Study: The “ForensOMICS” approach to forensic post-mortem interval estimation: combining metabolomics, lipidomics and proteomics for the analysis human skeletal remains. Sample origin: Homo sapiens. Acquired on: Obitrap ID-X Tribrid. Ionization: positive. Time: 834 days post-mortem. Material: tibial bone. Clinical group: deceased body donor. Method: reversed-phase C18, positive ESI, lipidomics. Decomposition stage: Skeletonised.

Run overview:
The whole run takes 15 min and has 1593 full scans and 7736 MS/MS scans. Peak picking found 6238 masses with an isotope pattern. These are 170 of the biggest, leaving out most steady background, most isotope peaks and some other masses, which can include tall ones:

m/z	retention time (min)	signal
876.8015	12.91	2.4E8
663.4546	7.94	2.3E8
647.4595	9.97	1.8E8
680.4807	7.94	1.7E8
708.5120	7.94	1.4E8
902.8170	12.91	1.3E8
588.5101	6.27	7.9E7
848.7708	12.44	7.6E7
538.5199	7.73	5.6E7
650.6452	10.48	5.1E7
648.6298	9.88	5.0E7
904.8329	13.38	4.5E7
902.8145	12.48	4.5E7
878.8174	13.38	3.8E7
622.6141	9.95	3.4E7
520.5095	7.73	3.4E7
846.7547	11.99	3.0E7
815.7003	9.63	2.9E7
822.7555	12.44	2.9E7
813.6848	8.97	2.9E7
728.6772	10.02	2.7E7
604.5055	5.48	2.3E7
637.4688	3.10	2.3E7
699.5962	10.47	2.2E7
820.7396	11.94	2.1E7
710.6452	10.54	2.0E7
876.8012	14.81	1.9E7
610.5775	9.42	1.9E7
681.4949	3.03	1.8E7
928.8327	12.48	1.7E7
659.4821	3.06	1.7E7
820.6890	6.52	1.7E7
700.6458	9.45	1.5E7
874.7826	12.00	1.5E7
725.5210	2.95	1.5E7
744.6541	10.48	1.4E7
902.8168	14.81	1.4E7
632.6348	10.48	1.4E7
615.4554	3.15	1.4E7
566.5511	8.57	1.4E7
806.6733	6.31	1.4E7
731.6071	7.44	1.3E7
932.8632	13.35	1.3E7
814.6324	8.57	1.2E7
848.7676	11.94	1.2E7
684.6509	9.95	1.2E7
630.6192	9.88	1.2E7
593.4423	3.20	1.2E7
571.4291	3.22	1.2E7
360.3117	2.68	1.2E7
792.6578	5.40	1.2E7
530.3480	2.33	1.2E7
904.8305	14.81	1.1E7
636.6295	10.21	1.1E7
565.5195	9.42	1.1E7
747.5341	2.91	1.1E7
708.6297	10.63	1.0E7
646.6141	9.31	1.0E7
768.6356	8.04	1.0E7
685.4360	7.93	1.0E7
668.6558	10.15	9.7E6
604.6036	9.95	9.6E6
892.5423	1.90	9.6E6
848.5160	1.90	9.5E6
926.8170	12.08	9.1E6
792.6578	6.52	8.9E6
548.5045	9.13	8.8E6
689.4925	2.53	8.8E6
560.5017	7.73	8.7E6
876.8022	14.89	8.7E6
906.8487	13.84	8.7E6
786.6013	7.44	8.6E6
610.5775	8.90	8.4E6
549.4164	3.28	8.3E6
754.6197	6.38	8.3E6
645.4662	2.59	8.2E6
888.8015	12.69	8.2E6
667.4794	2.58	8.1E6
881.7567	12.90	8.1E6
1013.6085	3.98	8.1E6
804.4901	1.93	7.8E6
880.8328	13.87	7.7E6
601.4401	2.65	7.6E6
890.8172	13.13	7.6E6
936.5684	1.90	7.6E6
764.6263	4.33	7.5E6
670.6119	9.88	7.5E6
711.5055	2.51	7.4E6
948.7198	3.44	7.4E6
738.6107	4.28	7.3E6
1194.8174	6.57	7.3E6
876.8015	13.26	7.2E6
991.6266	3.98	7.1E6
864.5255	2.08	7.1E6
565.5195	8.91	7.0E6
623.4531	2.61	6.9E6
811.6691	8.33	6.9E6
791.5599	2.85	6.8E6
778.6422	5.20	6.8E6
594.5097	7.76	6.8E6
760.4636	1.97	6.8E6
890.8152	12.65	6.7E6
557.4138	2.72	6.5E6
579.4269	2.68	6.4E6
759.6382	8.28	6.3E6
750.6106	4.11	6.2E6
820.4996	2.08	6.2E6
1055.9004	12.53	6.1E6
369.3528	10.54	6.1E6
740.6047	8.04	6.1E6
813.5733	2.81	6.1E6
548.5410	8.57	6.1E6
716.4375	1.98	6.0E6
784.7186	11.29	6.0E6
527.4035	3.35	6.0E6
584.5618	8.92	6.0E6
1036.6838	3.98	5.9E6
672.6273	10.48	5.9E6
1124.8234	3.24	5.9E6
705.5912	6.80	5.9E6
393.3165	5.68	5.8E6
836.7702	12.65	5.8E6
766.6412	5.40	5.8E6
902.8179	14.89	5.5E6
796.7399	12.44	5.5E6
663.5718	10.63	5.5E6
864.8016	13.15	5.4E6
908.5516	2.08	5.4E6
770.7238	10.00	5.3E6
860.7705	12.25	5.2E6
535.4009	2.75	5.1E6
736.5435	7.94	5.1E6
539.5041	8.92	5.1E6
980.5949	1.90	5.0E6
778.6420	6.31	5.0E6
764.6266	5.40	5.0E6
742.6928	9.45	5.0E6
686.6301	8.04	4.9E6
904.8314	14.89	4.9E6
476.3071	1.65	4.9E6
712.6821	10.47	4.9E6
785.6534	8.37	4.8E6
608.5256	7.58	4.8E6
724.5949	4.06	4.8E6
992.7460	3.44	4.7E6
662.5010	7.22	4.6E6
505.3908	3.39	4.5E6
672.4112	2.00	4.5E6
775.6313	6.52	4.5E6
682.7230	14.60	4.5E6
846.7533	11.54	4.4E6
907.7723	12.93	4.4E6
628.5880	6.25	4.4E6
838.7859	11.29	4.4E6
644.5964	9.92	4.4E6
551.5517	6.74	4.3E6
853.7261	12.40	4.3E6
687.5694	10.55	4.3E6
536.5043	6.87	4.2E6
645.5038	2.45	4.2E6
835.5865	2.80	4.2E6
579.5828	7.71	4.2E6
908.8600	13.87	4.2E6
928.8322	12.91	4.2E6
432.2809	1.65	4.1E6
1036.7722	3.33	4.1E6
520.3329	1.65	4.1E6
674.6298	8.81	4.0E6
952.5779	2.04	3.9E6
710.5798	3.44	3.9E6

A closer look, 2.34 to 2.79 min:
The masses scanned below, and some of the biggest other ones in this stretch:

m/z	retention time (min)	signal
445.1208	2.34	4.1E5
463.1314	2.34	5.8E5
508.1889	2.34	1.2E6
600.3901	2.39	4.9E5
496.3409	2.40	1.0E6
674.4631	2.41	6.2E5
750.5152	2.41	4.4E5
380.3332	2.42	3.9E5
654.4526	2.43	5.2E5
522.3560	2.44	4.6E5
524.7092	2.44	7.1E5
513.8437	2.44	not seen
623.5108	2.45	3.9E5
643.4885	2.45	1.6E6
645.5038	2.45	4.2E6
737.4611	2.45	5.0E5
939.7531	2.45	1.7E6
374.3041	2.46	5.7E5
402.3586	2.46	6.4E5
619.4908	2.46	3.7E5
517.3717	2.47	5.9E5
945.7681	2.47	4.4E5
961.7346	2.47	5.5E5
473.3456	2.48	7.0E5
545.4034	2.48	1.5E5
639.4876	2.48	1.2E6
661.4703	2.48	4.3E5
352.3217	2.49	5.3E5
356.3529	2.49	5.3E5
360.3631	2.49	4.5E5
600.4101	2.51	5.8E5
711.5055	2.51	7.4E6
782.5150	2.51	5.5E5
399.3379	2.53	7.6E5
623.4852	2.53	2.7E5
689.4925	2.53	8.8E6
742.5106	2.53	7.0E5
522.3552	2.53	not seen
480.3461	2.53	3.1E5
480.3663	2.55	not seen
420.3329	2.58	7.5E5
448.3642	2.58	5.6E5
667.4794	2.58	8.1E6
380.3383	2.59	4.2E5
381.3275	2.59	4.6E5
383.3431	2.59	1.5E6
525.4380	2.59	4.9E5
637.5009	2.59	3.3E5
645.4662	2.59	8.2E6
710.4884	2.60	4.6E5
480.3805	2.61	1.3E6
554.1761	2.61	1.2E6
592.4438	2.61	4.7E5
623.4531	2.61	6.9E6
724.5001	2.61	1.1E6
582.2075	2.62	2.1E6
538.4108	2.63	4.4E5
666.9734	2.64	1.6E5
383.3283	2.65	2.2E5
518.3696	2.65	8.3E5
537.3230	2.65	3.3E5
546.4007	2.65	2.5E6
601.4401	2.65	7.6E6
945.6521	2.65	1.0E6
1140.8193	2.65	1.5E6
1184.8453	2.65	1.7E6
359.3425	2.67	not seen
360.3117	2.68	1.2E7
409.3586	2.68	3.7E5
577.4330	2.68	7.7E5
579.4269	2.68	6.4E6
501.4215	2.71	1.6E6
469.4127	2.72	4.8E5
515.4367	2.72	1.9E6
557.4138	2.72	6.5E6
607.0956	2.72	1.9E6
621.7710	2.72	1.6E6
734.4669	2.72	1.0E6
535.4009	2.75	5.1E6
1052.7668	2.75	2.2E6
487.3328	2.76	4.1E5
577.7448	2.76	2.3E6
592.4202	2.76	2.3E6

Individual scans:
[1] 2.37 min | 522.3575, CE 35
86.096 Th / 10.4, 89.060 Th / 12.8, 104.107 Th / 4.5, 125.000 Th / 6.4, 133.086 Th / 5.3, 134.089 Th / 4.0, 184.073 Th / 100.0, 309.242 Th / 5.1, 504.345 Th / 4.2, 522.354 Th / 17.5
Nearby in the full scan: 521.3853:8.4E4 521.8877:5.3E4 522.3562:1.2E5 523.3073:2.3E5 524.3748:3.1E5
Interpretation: LPC 18:1, C26H52NO7P, [M+H]+; lysophosphatidylcholine by its class-specific fragments. The chain is known only by its carbons and double bonds.
Peak formulas, by exact mass: 86.096 = C5H12N+; 104.107 = C5H14NO+; 125.000 = C2H6O4P+; 184.073 = C5H15NO4P+; 309.242 = C19H33O3+; 504.345 = C26H51NO6P+ (loss of H2O); 522.354 = precursor

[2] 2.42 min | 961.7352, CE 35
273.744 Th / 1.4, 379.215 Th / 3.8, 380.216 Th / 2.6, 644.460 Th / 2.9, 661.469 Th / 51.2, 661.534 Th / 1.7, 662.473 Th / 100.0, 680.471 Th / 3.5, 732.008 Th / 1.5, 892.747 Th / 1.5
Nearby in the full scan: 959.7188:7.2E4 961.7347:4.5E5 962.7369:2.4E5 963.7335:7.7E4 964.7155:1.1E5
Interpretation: Best ion formula, uncertain: C54H103N2NaO8P+. Another ion of the same compound would help confirm this.
Peak formulas, by exact mass: 662.473 = C33H70NNaO8P+

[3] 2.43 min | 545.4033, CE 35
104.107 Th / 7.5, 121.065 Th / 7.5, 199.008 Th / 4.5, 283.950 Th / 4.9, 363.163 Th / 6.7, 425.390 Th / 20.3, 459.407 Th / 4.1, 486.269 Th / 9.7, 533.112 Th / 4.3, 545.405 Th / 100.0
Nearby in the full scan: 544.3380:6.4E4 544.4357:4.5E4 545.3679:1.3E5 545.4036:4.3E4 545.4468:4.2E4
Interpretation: Fragments with one fitting formula: 121.065 C8H9O+, 104.107 C5H14NO+. The spectrum may be mixed.

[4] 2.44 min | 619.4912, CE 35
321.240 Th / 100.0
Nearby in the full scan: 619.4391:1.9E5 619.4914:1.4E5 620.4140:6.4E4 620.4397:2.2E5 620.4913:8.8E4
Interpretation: Best ion formula, uncertain: C36H68NaO6+. A better scan would help confirm this. The spectrum may be mixed.
Peak formulas, by exact mass: 321.240 = C18H34NaO3+

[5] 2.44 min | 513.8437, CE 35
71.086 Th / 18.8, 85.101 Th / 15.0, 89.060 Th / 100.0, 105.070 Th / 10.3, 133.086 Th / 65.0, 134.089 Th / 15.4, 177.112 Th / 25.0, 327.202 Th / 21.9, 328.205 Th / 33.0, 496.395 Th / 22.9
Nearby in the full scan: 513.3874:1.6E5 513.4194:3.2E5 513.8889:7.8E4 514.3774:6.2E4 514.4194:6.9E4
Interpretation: Fragments with one fitting formula: 105.070 C8H9+, 89.060 C4H9O2+, 85.101 C6H13+, 71.086 C5H11+.

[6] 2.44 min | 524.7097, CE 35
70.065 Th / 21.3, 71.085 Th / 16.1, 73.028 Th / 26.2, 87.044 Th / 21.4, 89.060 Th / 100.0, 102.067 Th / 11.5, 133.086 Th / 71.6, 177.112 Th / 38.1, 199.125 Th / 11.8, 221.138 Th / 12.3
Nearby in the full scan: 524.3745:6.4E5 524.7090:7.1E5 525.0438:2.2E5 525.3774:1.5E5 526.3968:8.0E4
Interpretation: Fragments with one fitting formula: 89.060 C4H9O2+, 87.044 C4H7O2+, 73.028 C3H5O2+, 71.085 C5H11+, 70.065 C4H8N+. The spectrum may be mixed.

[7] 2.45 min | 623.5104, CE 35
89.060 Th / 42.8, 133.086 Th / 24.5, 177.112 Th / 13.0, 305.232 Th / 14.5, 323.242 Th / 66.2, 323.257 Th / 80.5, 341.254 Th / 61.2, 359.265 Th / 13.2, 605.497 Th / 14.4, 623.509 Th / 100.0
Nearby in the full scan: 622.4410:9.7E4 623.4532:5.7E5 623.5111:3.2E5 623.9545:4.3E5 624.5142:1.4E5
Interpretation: Fragments with one fitting formula: 89.060 C4H9O2+. The spectrum may be mixed.

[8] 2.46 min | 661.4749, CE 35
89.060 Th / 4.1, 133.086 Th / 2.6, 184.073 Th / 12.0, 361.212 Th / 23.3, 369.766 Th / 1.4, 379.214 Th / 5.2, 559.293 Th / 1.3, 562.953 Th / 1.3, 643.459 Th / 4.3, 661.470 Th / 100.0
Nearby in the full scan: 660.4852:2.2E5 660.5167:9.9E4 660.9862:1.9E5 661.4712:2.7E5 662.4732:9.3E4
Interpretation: Appears at about the same time as scan 2, which has this ion among its fragments, so it may be a piece broken off in the ion source. From this scan alone: Fragments with one fitting formula: 89.060 C4H9O2+.

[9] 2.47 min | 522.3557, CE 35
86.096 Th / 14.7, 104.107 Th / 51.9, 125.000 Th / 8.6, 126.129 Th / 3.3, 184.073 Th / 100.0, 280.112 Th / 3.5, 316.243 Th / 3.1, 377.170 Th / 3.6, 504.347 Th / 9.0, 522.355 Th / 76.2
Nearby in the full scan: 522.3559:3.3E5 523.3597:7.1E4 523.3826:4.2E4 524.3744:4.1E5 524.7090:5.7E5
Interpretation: [M+H]+ of LPC 18:1, C26H52NO7P (rule-based lipid annotation).
Peak formulas, by exact mass: 86.096 = C5H12N+; 104.107 = C5H14NO+; 125.000 = C2H6O4P+; 184.073 = C5H15NO4P+; 522.355 = precursor

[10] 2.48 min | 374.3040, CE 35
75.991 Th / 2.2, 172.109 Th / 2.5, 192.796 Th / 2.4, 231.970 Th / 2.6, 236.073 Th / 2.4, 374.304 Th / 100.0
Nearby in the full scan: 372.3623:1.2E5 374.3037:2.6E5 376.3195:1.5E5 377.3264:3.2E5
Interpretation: Composition C22H41NNaO2+; not identified further. Another ion of the same compound would help confirm this.

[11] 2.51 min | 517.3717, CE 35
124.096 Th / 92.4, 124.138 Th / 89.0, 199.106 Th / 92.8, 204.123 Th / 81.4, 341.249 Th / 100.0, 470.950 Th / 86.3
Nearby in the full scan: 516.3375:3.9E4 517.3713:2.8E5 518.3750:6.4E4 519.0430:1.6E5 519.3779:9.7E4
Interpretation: Composition C26H54NaO8+; not identified further. Another ion of the same compound would help confirm this. Some main peaks are unassigned, so the spectrum may be mixed.

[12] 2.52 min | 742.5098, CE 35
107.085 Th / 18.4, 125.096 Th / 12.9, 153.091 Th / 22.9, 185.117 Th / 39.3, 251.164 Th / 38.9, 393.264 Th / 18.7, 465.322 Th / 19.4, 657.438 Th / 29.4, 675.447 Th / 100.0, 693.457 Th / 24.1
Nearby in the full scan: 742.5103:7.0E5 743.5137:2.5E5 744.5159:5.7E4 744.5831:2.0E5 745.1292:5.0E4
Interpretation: Likely Nigericin, COC1CC(CC2CCC(C)C(C(C)C(=O)O)O2)OC2(OC(C)(C3CCC(C)(C4OC(C5OC(O)(CO)C(C)CC5C)CC4C)O3)CC2C)C1C or a close isomer (C40H68O11, [M+NH4]+).
Peak formulas, by exact mass: 107.085 = C8H11+; 125.096 = C8H13O+; 153.091 = C9H13O2+; 185.117 = C10H17O3+; 251.164 = C15H23O3+; 393.264 = C23H37O5+; 465.322 = C27H45O6+; 657.438 = C39H61O8+; 675.447 = C39H63O9+; 693.457 = C39H65O10+
Candidates for C40H68O11 [M+NH4]+, with the chance of each: 34% Nigericin, COC1CC(CC2CCC(C)C(C(C)C(=O)O)O2)OC2(OC(C)(C3CCC(C)(C4OC(C5OC(O)(CO)C(C)CC5C)CC4C)O3)CC2C)C1C; 8% Abierixin, COC1CC(CC(O)CCC(C)C=C(C)C(=O)O)OC2(OC(C)(C3CCC(C)(C4OC(C5OC(O)(CO)C(C)CC5C)CC4C)O3)CC2C)C1C; 58% not listed

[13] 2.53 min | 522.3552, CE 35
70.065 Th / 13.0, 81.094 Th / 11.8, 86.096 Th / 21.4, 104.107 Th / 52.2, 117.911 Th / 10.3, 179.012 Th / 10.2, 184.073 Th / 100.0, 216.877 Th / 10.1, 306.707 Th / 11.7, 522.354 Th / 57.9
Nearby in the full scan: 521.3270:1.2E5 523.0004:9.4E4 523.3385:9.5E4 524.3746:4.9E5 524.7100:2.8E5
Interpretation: lysophosphatidylcholine; LPC 18:1; C26H52NO7P; [M+H]+.
Peak formulas, by exact mass: 70.065 = C4H8N+; 86.096 = C5H12N+; 104.107 = C5H14NO+; 184.073 = C5H15NO4P+; 522.354 = precursor

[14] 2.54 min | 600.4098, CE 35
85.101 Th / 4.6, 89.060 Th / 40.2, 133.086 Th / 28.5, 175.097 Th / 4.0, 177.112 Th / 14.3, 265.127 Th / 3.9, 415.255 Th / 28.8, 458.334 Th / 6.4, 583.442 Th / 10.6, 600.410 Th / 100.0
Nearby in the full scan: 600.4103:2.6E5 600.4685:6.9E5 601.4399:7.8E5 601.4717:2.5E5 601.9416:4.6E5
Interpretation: Fragments with one fitting formula: 89.060 C4H9O2+, 85.101 C6H13+. The spectrum may be mixed.

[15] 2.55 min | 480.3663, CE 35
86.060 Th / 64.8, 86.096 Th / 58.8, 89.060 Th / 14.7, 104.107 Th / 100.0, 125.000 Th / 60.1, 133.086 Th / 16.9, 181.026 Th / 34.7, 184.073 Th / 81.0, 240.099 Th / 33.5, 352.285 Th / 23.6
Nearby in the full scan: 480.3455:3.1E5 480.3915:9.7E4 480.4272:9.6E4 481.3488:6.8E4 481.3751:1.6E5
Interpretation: Likely siloxane background ion. A better scan would help confirm this.

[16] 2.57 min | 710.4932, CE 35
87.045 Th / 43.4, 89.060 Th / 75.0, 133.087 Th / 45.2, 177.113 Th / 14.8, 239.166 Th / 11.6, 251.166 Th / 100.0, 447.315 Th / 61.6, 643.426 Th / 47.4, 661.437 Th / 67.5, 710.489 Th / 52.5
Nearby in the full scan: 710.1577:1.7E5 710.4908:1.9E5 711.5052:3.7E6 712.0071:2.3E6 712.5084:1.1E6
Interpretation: Fragments with one fitting formula: 87.045 C4H7O2+.

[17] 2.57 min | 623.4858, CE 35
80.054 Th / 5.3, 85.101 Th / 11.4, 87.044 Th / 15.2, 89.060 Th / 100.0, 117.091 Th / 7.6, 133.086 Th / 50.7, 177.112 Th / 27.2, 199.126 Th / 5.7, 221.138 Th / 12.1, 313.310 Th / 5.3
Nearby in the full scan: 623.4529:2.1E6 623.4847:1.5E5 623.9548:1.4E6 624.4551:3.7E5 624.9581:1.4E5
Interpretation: Fragments with one fitting formula: 117.091 C6H13O2+, 89.060 C4H9O2+, 87.044 C4H7O2+, 85.101 C6H13+. The spectrum may be mixed.

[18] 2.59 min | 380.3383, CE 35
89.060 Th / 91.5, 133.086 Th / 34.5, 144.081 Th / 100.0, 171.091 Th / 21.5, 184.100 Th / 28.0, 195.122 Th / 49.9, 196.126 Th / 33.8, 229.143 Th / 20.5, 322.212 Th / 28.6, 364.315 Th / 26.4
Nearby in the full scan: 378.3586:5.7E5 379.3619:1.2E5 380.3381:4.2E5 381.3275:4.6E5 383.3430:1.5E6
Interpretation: Fragments with one fitting formula: 171.091 C11H11N2+, 144.081 C10H10N+, 89.060 C4H9O2+.

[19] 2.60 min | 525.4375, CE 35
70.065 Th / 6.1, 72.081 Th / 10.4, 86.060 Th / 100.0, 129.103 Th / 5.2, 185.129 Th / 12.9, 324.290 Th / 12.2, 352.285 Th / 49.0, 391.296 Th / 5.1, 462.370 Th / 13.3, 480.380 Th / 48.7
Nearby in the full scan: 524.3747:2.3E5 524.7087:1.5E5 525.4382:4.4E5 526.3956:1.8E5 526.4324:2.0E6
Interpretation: Mass differences fit C2H7N to 480.380. Fragments with one fitting formula: 129.103 C6H13N2O+, 86.060 C4H8NO+, 72.081 C4H10N+, 70.065 C4H8N+. Formula candidates: C29H57N4O4+ 0.34.

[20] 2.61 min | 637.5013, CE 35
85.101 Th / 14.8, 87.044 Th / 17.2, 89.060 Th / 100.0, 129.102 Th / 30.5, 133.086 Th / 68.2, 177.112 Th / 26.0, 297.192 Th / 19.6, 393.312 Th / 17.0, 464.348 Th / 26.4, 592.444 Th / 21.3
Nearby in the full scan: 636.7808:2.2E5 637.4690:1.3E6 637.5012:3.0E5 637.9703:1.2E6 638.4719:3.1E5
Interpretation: Tentatively the lipid CerP 34:0;O3 (C34H70NO7P, [M+H]+). The selected precursor is its M+1 isotope peak. The spectrum may be mixed.

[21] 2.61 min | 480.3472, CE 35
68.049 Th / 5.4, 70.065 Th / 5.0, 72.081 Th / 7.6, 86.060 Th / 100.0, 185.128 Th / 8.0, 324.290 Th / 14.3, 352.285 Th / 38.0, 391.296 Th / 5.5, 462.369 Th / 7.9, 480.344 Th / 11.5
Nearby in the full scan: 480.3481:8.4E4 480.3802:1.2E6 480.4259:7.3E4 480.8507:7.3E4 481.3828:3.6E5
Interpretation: Best ion formula, uncertain: C24H51NO6P+. A better scan would help confirm this. The spectrum may be mixed.
Peak formulas, by exact mass: 68.049 = C4H6N+; 70.065 = C4H8N+; 72.081 = C4H10N+; 86.060 = C4H8NO+; 324.290 = C20H38NO2+; 352.285 = C21H38NO3+; 391.296 = C21H44O4P+ (loss of C3H7NO2); 480.344 = precursor

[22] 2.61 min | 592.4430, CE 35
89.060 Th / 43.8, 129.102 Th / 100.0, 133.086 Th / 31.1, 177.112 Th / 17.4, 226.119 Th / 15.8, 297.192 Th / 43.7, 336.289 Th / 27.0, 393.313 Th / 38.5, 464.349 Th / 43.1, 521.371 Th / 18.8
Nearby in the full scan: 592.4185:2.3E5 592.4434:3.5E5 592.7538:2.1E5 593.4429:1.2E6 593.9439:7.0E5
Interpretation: Fragments with one fitting formula: 129.102 C6H13N2O+, 89.060 C4H9O2+. The spectrum may be mixed.

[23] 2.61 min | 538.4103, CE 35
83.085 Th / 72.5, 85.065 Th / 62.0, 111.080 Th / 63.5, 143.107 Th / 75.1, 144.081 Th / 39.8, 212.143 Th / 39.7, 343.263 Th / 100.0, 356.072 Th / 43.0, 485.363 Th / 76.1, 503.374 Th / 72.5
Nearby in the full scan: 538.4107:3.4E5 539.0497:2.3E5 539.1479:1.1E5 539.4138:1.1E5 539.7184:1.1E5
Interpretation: Fragments with one fitting formula: 144.081 C10H10N+, 143.107 C8H15O2+, 111.080 C7H11O+, 85.065 C5H9O+, 83.085 C6H11+.

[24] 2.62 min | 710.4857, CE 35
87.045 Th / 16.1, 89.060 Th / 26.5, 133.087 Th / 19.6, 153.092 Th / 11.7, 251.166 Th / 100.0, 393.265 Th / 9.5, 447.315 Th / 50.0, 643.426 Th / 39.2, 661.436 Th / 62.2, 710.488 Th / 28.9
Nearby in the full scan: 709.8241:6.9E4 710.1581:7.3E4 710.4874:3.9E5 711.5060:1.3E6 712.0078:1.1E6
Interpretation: Best ion formula, uncertain: C39H68NO10+. Another ion of the same compound would help confirm this.

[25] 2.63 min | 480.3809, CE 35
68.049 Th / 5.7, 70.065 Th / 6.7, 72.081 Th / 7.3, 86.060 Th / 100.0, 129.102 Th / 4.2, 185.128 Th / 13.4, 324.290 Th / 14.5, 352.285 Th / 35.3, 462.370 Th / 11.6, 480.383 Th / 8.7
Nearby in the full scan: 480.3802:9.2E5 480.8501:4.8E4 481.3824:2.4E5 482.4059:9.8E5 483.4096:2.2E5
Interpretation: Best ion formula, uncertain: C27H50N3O4+. A better scan would help confirm this.
Peak formulas, by exact mass: 68.049 = C4H6N+; 70.065 = C4H8N+; 72.081 = C4H10N+; 86.060 = C4H8NO+; 129.102 = C6H13N2O+; 185.128 = C9H17N2O2+; 324.290 = C20H38NO2+ (loss of C7H12N2O2); 352.285 = C21H38NO3+ (loss of C6H12N2O); 462.370 = C27H48N3O3+ (loss of H2O); 480.383 = precursor

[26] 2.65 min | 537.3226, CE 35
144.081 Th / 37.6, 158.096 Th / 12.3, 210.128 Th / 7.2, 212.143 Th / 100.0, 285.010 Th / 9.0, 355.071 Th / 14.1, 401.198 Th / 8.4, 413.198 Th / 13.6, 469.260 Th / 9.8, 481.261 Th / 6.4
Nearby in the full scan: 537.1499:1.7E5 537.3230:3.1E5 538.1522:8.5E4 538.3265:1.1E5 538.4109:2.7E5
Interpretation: Ion C34H41N4O2+, likely [M+H]+ of C34H40N4O2; structure open. Class: Indoles and derivatives.
Peak formulas, by exact mass: 144.081 = C10H10N+; 158.096 = C11H12N+; 210.128 = C15H16N+; 212.143 = C15H18N+; 401.198 = C24H25N4O2+ (loss of C10H16); 413.198 = C25H25N4O2+ (loss of C9H16); 469.260 = C29H33N4O2+ (loss of C5H8); 481.261 = C30H33N4O2+ (loss of C4H8)
Candidates for C34H40N4O2 [M+H]+, with the chance of each: 14% Streptoazine C, CC(C)=CCC12CC3C(=O)N4C(CC5(CC=C(C)C)c6ccccc6N(C)C45)C(=O)N3C1N(C)c1ccccc12; 12% C=CC(C)(C)C12CC3C(=O)N4C(CC5(C(C)(C)C=C)c6ccccc6N(C)C45)C(=O)N3C1N(C)c1ccccc12 (in silico); 74% not listed

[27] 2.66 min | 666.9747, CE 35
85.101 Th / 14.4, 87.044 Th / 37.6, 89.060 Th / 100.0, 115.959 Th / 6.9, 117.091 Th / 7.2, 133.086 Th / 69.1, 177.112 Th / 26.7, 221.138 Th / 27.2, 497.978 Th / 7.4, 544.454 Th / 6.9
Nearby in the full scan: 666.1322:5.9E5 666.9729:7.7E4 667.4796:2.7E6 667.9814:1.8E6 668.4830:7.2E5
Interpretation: Fragments with one fitting formula: 117.091 C6H13O2+, 89.060 C4H9O2+, 87.044 C4H7O2+, 85.101 C6H13+. The spectrum may be mixed.

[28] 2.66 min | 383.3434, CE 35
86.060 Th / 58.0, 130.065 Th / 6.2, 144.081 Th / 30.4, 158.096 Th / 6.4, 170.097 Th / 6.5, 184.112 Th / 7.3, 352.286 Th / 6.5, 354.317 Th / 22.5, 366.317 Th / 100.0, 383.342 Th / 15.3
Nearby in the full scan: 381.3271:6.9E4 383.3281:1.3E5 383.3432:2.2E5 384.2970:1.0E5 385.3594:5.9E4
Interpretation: Ion C26H43N2+, likely [M+H]+ of C26H42N2; structure open.
Peak formulas, by exact mass: 130.065 = C9H8N+; 144.081 = C10H10N+; 158.096 = C11H12N+; 170.097 = C12H12N+; 184.112 = C13H14N+ (loss of C13H29N); 354.317 = C25H40N+ (loss of CH3N); 366.317 = C26H40N+ (loss of NH3); 383.342 = precursor
Candidates for C26H42N2 [M+H]+, with the chance of each: 50% 1-pentadecyl-2,3,4,9-tetrahydro-1H-pyrido[3,4-b]indole, CCCCCCCCCCCCCCCC1NCCc2c1[nH]c1ccccc21; 50% not listed

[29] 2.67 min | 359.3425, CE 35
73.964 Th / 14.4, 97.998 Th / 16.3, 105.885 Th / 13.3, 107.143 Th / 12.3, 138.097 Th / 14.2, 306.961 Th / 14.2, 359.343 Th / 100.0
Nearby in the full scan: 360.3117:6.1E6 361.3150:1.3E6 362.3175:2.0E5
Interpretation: Best ion formula, uncertain: C24H43N2+. A better scan would help confirm this.

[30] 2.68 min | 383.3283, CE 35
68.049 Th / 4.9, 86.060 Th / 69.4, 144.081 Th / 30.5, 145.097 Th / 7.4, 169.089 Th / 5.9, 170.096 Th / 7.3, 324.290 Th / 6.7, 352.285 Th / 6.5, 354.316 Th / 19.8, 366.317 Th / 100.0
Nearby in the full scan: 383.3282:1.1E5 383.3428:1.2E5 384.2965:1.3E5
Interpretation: Fragments with one fitting formula: 170.096 C12H12N+, 145.097 C6H13N2O2+, 144.081 C10H10N+, 86.060 C4H8NO+. The spectrum may be mixed.

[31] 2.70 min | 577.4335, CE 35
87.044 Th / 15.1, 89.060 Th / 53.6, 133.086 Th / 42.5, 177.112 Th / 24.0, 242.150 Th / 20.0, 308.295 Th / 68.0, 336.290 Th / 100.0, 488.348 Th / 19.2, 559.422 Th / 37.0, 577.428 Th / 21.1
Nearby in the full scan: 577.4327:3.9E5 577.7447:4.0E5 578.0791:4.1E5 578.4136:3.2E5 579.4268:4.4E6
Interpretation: Mass differences fit H2O to 559.422. Fragments with one fitting formula: 89.060 C4H9O2+, 87.044 C4H7O2+. The spectrum may be mixed.

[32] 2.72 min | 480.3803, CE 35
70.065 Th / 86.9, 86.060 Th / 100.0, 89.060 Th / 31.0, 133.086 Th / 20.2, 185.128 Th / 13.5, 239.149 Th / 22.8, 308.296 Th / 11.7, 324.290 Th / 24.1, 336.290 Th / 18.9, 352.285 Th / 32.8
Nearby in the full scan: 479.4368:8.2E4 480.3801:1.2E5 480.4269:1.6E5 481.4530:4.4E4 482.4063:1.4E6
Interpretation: Best ion formula, uncertain: C27H50N3O4+. The spectrum may be mixed.
Peak formulas, by exact mass: 70.065 = C4H8N+; 86.060 = C4H8NO+; 185.128 = C9H17N2O2+; 308.296 = C20H38NO+ (loss of C7H12N2O3); 324.290 = C20H38NO2+ (loss of C7H12N2O2); 336.290 = C21H38NO2+ (loss of C6H12N2O2); 352.285 = C21H38NO3+ (loss of C6H12N2O)

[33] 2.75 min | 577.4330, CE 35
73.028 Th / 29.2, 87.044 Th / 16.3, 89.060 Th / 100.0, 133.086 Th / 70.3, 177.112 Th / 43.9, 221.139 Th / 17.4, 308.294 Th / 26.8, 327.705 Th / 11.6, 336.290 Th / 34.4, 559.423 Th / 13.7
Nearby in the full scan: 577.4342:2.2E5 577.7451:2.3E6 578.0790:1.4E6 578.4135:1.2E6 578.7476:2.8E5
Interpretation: Fragments with one fitting formula: 89.060 C4H9O2+, 87.044 C4H7O2+, 73.028 C3H5O2+. The spectrum may be mixed.

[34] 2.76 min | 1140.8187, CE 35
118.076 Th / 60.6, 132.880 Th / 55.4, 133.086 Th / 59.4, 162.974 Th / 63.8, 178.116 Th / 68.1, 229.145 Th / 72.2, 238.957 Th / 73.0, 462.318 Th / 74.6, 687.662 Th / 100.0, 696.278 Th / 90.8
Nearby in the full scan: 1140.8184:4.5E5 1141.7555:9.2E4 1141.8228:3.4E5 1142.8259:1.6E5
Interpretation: Best ion formula, uncertain: C56H118NO21+. A better scan would help confirm this.

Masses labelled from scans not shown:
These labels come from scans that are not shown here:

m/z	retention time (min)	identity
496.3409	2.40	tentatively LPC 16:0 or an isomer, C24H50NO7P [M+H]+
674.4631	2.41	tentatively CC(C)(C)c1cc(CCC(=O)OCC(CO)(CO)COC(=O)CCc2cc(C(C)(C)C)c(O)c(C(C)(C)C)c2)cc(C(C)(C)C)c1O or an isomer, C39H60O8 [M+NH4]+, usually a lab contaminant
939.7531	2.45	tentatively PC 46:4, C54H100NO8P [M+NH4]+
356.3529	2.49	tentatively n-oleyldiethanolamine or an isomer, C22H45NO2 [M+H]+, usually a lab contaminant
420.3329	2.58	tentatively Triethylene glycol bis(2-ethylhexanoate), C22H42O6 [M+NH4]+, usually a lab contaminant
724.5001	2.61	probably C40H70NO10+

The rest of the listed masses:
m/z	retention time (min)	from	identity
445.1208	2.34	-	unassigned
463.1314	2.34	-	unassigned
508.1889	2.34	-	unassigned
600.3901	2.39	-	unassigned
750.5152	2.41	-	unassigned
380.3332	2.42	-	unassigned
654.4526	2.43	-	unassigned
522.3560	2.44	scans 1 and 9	LPC 18:1, C26H52NO7P [M+H]+
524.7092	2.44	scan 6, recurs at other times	unassigned (perhaps background, or a peak's tail)
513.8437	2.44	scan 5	unassigned
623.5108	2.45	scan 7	unassigned
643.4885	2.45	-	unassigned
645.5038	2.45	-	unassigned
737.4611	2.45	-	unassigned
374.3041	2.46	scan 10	probably C22H41NNaO2+
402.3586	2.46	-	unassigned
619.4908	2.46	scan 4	tentatively C36H68NaO6+ (the spectrum may be mixed)
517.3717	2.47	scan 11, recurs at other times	probably C26H54NaO8+ (the spectrum may be mixed) (perhaps background, or a peak's tail)
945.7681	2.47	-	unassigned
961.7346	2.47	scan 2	tentatively C54H103N2NaO8P+
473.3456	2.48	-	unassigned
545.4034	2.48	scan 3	unassigned
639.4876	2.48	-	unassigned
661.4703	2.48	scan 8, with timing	probably an in-source fragment of the molecule that gives 961.7346 (tentatively C54H103N2NaO8P+)
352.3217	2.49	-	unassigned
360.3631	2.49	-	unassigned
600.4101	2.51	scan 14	unassigned
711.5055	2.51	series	probably an ethoxylated polymer, in a series 44.026 Da apart in neutral mass
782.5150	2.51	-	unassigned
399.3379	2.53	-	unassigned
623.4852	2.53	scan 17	unassigned
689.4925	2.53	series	probably an ethoxylated polymer, in a series 44.026 Da apart in neutral mass
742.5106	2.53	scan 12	likely Nigericin or an isomer, C40H68O11 [M+NH4]+
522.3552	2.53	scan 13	LPC 18:1, C26H52NO7P [M+H]+ (not in the survey scan, so doubtful)
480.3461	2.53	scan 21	tentatively C24H51NO6P+ (the spectrum may be mixed)
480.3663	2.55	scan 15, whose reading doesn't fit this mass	unassigned
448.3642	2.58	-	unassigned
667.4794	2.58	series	probably an ethoxylated polymer, in a series 44.026 Da apart in neutral mass
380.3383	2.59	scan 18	unassigned
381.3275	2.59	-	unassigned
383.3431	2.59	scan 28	probably C26H42N2 [M+H]+
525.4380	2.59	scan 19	unassigned
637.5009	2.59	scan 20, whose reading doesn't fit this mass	unassigned
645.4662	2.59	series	probably an ethoxylated polymer, in a series 44.026 Da apart in neutral mass
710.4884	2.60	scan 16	unassigned
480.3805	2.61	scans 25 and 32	tentatively C27H50N3O4+
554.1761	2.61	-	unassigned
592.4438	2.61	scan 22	unassigned
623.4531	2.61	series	probably an ethoxylated polymer, in a series 44.026 Da apart in neutral mass
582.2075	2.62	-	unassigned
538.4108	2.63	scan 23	unassigned
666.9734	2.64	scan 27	unassigned
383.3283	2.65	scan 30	unassigned
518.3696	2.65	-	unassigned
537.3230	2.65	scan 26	probably C34H40N4O2 [M+H]+
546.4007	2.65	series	probably an ethoxylated polymer, in a series 44.026 Da apart in neutral mass
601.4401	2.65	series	probably an ethoxylated polymer, in a series 44.026 Da apart in neutral mass
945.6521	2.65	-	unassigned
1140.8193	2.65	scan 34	tentatively C56H118NO21+
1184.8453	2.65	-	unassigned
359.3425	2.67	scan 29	tentatively C24H43N2+ (not in the survey scan, so doubtful)
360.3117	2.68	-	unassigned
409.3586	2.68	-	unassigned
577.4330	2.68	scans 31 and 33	unassigned
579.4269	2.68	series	probably an ethoxylated polymer, in a series 44.026 Da apart in neutral mass
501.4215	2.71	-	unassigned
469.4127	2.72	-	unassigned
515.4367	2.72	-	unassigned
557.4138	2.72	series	probably an ethoxylated polymer, in a series 44.026 Da apart in neutral mass
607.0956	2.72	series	probably an ethoxylated polymer, in a series 44.026 Da apart in neutral mass
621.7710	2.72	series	probably an ethoxylated polymer, in a series 44.026 Da apart in neutral mass
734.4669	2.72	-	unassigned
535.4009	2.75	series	probably an ethoxylated polymer, in a series 44.026 Da apart in neutral mass
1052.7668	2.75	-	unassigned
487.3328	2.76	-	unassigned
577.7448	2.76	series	probably an ethoxylated polymer, in a series 44.026 Da apart in neutral mass
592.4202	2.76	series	probably an ethoxylated polymer, in a series 44.026 Da apart in neutral mass